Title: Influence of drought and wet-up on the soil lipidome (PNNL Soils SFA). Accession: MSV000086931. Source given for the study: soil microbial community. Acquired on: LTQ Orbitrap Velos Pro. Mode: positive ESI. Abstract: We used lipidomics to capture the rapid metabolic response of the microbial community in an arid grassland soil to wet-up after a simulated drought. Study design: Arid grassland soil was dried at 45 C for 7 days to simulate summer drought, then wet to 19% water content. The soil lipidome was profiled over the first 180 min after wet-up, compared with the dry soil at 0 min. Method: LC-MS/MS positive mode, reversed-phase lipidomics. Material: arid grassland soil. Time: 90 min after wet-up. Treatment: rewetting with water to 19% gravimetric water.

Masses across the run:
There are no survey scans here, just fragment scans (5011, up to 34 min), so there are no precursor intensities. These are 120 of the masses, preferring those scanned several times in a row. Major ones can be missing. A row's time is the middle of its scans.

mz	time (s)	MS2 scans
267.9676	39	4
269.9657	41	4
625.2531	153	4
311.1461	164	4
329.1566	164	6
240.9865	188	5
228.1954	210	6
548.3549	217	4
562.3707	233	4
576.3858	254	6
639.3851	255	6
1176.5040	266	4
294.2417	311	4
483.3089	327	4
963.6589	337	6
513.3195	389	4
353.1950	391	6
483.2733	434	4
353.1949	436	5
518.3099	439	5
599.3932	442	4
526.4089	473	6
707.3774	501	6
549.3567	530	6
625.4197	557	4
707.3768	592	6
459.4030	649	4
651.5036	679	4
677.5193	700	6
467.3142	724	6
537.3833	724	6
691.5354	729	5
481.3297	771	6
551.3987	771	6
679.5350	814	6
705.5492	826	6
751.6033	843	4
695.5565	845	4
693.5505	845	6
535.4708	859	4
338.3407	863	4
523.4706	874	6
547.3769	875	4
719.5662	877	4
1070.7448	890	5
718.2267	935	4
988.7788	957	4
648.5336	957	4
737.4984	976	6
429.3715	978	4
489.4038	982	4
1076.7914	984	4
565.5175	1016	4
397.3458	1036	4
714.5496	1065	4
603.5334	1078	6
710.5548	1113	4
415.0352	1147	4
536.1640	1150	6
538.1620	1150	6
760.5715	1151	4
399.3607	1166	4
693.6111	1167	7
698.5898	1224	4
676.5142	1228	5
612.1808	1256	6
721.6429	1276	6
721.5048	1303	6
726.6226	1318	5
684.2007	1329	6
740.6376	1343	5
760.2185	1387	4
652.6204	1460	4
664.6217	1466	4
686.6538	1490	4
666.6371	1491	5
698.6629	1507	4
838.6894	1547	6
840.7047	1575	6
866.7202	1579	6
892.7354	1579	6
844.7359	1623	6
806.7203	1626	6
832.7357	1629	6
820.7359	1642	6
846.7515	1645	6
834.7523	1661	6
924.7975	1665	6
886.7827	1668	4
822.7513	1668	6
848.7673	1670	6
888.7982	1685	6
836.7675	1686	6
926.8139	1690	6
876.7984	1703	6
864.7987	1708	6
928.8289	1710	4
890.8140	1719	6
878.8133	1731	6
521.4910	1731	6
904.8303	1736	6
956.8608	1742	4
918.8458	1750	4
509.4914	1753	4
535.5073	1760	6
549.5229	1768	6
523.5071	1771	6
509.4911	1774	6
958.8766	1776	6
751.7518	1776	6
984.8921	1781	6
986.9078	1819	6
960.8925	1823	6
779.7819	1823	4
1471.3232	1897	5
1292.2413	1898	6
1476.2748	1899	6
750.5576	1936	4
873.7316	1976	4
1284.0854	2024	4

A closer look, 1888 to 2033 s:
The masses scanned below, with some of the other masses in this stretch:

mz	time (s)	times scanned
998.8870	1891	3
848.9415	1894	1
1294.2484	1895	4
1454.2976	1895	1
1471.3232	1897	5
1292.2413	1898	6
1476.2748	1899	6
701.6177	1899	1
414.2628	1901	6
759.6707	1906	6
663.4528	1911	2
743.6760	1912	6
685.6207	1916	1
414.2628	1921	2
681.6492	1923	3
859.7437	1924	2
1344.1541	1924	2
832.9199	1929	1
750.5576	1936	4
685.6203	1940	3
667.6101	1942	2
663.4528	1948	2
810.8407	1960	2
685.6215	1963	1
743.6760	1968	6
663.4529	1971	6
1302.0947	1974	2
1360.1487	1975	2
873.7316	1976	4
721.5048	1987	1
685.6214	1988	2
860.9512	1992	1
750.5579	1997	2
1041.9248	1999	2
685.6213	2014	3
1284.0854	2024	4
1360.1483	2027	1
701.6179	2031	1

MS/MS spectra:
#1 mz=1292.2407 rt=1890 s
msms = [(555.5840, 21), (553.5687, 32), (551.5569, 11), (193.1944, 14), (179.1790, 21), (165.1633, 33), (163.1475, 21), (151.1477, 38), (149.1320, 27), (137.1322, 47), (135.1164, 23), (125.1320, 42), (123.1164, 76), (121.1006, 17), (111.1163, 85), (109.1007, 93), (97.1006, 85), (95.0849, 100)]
Small ions: 165.1633 C12H21+, 163.1475 C12H19+, 151.1477 C11H19+, 149.1320 C11H17+, 137.1322 C10H17+, 135.1164 C10H15+, 125.1320 C9H17+, 123.1164 C9H15+, 121.1006 C9H13+, 111.1163 C8H15+, 109.1007 C8H13+, 97.1006 C7H13+, 95.0849 C7H11+.

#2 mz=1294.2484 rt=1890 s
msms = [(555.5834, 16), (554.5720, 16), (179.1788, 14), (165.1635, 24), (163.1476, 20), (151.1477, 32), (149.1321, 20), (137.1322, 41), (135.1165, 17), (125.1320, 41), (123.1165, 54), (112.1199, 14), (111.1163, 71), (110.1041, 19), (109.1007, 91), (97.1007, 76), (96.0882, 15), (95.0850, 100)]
Small ions: 165.1635 C12H21+, 163.1476 C12H19+, 151.1477 C11H19+, 149.1321 C11H17+, 137.1322 C10H17+, 135.1165 C10H15+, 125.1320 C9H17+, 123.1165 C9H15+, 111.1163 C8H15+, 109.1007 C8H13+, 97.1007 C7H13+, 95.0850 C7H11+.

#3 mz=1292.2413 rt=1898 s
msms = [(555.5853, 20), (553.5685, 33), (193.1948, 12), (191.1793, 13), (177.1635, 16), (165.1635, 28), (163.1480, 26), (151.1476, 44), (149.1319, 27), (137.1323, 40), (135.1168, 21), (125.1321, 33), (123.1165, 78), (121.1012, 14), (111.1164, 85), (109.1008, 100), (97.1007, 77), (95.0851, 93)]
Small ions: 165.1635 C12H21+, 163.1480 C12H19+, 151.1476 C11H19+, 149.1319 C11H17+, 137.1323 C10H17+, 135.1168 C10H15+, 125.1321 C9H17+, 123.1165 C9H15+, 121.1012 C9H13+, 111.1164 C8H15+, 109.1008 C8H13+, 97.1007 C7H13+, 95.0851 C7H11+.

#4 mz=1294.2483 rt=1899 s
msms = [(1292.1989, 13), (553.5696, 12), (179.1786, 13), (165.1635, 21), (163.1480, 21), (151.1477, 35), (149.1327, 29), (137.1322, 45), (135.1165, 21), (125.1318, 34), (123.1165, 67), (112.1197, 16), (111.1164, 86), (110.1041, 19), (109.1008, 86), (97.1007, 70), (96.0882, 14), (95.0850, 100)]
Small ions: 165.1635 C12H21+, 163.1480 C12H19+, 151.1477 C11H19+, 149.1327 C11H17+, 137.1322 C10H17+, 135.1165 C10H15+, 125.1318 C9H17+, 123.1165 C9H15+, 111.1164 C8H15+, 109.1008 C8H13+, 97.1007 C7H13+, 95.0850 C7H11+.

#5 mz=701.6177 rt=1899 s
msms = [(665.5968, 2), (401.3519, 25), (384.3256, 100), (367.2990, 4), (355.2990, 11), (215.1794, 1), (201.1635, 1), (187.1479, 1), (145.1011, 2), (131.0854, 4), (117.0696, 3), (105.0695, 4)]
Tentatively CCCCCCC(O)CCCCCCCCCCC(=O)NCc1cccc(CNC(=O)CCCCCCCCCCC(O)CCCCCC)c1 or a related isomer (C44H80N2O4, [M+H]+). Likely class: Fatty Acyls.
Peaks: 401.3519 C26H45N2O+; 384.3256 C26H42NO+; 367.2990 C26H39O+; 355.2990 C25H39O+; 131.0854 C10H11+; 105.0695 C8H9+

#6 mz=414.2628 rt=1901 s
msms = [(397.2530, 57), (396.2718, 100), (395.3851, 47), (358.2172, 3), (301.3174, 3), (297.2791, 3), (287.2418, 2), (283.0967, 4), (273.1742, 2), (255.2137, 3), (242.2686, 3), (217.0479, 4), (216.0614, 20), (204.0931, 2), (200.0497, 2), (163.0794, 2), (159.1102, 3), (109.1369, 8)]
Ion formula C25H36NO4+; adduct and structure open. This scan alone may not settle the call. Much of the strong signal is not assigned to this ion.

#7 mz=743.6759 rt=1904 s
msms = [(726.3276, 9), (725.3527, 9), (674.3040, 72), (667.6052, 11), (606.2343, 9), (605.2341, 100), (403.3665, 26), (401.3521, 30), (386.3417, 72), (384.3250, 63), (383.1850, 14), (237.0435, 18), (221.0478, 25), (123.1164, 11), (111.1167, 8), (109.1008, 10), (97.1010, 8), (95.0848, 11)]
Small ions: 123.1164 C9H15+, 111.1167 C8H15+, 109.1008 C8H13+, 97.1010 C7H13+, 95.0848 C7H11+.

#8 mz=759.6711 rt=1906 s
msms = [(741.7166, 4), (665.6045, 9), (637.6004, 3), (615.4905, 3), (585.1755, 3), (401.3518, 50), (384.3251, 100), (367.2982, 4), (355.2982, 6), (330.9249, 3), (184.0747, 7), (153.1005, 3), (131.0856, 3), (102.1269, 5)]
Small ions: 102.1269 C6H16N+. Ranked ion formulas (unconfirmed): C44H92N2O5P+ 0.24.

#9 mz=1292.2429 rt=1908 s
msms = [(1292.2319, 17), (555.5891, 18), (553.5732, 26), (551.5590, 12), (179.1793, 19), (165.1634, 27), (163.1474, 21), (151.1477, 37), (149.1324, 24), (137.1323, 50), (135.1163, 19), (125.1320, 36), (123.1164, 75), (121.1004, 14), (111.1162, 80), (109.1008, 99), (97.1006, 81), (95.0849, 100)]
Small ions: 165.1634 C12H21+, 163.1474 C12H19+, 151.1477 C11H19+, 149.1324 C11H17+, 137.1323 C10H17+, 135.1163 C10H15+, 125.1320 C9H17+, 123.1164 C9H15+, 121.1004 C9H13+, 111.1162 C8H15+, 109.1008 C8H13+, 97.1006 C7H13+, 95.0849 C7H11+.

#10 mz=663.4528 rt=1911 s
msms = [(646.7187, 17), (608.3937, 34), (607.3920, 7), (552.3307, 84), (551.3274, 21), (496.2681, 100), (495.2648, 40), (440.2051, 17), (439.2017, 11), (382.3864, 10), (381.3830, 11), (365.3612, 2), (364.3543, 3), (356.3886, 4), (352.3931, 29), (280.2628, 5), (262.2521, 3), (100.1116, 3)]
Ion formula C42H64O4P+; adduct and structure open. Much of the strong signal is not assigned to this ion.

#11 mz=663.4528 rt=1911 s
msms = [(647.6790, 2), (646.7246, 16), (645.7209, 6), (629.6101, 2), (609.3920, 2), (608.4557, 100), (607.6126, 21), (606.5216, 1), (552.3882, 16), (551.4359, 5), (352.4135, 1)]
Ion formula C42H64O4P+; adduct and structure open. This scan alone may not settle the call. Much of the strong signal is not assigned to this ion.

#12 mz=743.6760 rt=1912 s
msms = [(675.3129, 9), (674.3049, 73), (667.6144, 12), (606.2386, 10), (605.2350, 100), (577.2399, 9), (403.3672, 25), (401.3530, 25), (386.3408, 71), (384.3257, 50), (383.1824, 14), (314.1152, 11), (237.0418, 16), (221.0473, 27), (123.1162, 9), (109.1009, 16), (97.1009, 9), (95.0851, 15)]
Ion formula probably C49H88N2NaO+. This scan alone may not settle the call.

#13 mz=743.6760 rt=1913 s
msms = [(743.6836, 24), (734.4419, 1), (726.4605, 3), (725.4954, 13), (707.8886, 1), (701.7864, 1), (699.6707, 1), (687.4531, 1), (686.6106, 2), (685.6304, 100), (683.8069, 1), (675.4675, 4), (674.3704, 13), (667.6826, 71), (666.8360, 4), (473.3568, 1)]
Ion formula probably C49H88N2NaO+. This scan alone may not settle the call.

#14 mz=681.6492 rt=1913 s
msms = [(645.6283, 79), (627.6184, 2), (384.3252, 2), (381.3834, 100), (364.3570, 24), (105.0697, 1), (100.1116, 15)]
Tentatively CCCCCCC(O)CCCCCCCCCCC(=O)NCCCCCCNC(=O)CCCCCCCCCCC(O)CCCCCC or a related isomer (C42H84N2O4, [M+H]+).
Peaks: 645.6283 C42H81N2O2+ loss of 2 H2O; 381.3834 C24H49N2O+; 364.3570 C24H46NO+; 100.1116 C6H14N+

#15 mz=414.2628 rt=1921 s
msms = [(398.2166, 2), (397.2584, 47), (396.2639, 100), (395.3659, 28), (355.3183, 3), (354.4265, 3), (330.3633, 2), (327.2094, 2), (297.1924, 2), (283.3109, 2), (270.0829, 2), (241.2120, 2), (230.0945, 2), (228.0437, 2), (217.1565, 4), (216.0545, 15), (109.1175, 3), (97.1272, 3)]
Ion formula probably C25H36NO4+. This scan alone may not settle the call.

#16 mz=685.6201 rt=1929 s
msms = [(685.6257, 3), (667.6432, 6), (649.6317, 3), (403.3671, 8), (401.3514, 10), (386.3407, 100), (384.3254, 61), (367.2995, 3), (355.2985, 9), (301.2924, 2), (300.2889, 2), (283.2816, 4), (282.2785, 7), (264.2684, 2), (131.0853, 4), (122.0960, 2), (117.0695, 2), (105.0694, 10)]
Ion formula probably C44H81N2O3+.
Peaks: 685.6257 C44H81N2O3+ (precursor); 403.3671 C26H47N2O+; 401.3514 C26H45N2O+; 386.3407 C26H44NO+; 384.3254 C26H42NO+; 355.2985 C25H39O+; 282.2785 C18H36NO+; 105.0694 C8H9+
Structure candidates for C44H80N2O3 [M+H]+, most likely first: CCCCCCCCCCCCCCCCCC(=O)NCc1cccc(CNC(=O)CCCCCCCCCCC(O)CCCCCC)c1 0.15; CCCCCCCCCCCCCCCCCC(=O)NCc1ccc(CNC(=O)CCCCCCCCCCC(O)CCCCCC)cc1 (in silico) 0.04; something else 0.81

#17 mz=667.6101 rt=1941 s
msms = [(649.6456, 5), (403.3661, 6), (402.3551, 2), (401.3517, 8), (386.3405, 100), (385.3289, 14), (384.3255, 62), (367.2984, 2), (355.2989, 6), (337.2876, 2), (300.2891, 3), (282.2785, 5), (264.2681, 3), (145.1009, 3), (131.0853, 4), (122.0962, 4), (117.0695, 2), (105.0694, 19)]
Likely formula C44H78N2O2 ([M+H]+, ion C44H79N2O2+).
Peaks: 403.3661 C26H47N2O+; 401.3517 C26H45N2O+; 386.3405 C26H44NO+; 384.3255 C26H42NO+; 355.2989 C25H39O+; 282.2785 C18H36NO+; 105.0694 C8H9+
Structure candidates for C44H78N2O2 [M+H]+, most likely first: CCCCCCCCC=CCCCCCCCC(=O)NCc1cccc(CNC(=O)CCCCCCCCCCCCCCCCC)c1 (in silico) 0.11; CCCCCCCCC=CCCCCCCCC(=O)NCc1ccc(CNC(=O)CCCCCCCCCCCCCCCCC)cc1 (in silico) 0.06; something else 0.83

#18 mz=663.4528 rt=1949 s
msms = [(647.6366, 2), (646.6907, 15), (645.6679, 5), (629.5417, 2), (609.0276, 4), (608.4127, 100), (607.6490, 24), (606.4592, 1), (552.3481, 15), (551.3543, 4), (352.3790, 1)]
[M+H]+ of C42H63O4P, probably Tris(2,4-di-tert-butylphenyl)phosphate, CC(C)(C)c1ccc(OP(=O)(Oc2ccc(C(C)(C)C)cc2C(C)(C)C)Oc2ccc(C(C)(C)C)cc2C(C)(C)C)c(C(C)(C)C)c1. Likely class: Organic phosphoric acids and derivatives. This scan alone may not settle the call.
Structure candidates for C42H63O4P [M+H]+, most likely first: Tris(2,4-di-tert-butylphenyl)phosphate, CC(C)(C)c1ccc(OP(=O)(Oc2ccc(C(C)(C)C)cc2C(C)(C)C)Oc2ccc(C(C)(C)C)cc2C(C)(C)C)c(C(C)(C)C)c1 0.77; something else 0.23

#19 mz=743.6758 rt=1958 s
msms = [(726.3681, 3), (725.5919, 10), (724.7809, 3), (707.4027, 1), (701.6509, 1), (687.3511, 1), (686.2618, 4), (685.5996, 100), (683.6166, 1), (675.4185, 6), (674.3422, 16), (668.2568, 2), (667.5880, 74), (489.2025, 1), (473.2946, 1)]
Ion formula probably C49H88N2NaO+. This scan alone may not settle the call.
Peaks: 685.5996 C45H78N2NaO+ loss of C4H10

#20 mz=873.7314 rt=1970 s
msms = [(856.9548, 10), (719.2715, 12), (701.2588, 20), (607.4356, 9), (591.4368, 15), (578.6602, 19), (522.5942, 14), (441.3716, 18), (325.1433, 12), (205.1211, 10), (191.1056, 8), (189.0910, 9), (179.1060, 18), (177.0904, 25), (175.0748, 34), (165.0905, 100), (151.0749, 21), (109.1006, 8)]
Small ions: 109.1006 C8H13+.

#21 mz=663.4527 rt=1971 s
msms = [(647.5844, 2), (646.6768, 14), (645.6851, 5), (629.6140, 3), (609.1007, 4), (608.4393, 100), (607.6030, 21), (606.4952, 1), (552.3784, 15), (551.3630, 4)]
Ion formula C42H64O4P+; adduct and structure open. This scan alone may not settle the call.

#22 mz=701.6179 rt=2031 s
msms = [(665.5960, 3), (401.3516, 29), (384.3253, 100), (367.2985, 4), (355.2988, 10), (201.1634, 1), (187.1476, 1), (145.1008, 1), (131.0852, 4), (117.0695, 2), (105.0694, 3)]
Tentatively CCCCCCC(O)CCCCCCCCCCC(=O)NCc1cccc(CNC(=O)CCCCCCCCCCC(O)CCCCCC)c1 or a related isomer (C44H80N2O4, [M+H]+). Likely class: Fatty Acyls.
Peaks: 401.3516 C26H45N2O+; 384.3253 C26H42NO+; 355.2988 C25H39O+

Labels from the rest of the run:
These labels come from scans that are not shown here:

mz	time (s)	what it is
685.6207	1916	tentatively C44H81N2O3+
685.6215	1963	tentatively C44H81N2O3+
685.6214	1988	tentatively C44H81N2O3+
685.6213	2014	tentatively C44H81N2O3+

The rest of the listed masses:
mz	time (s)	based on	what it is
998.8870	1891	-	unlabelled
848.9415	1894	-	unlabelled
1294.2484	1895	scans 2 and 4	unlabelled
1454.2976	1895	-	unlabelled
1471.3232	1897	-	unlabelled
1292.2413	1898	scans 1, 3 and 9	unlabelled
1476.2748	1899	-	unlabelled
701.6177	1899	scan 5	tentatively CCCCCCC(O)CCCCCCCCCCC(=O)NCc1cccc(CNC(=O)CCCCCCCCCCC(O)CCCCCC)c1 or an isomer, C44H80N2O4 [M+H]+, usually a lab contaminant
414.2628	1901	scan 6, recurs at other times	probably C25H36NO4+ (the spectrum may be mixed) (perhaps background, or a peak's tail)
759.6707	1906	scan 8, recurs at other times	unlabelled (perhaps background, or a peak's tail)
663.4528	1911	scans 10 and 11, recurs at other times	probably C42H64O4P+ (the spectrum may be mixed) (perhaps background, or a peak's tail)
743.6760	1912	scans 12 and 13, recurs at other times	tentatively C49H88N2NaO+ (perhaps background, or a peak's tail)
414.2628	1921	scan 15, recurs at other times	tentatively C25H36NO4+ (perhaps background, or a peak's tail)
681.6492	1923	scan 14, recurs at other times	tentatively CCCCCCC(O)CCCCCCCCCCC(=O)NCCCCCCNC(=O)CCCCCCCCCCC(O)CCCCCC or an isomer, C42H84N2O4 [M+H]+, usually a lab contaminant (perhaps background, or a peak's tail)
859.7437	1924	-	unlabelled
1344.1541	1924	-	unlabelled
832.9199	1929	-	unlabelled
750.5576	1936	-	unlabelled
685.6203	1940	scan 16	tentatively C44H81N2O3+
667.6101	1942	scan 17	probably C44H78N2O2 [M+H]+
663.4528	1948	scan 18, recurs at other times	likely Tris(2,4-di-tert-butylphenyl)phosphate, C42H63O4P [M+H]+, usually a lab contaminant (perhaps background, or a peak's tail)
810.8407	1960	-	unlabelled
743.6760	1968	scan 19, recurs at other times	tentatively C49H88N2NaO+ (perhaps background, or a peak's tail)
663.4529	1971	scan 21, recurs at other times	probably C42H64O4P+ (perhaps background, or a peak's tail)
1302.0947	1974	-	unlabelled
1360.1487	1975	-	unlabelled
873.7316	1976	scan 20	unlabelled
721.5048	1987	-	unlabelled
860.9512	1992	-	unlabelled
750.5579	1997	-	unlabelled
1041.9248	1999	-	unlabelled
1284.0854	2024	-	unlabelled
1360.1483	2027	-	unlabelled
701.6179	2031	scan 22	tentatively CCCCCCC(O)CCCCCCCCCCC(=O)NCc1cccc(CNC(=O)CCCCCCCCCCC(O)CCCCCC)c1 or an isomer, C44H80N2O4 [M+H]+, usually a lab contaminant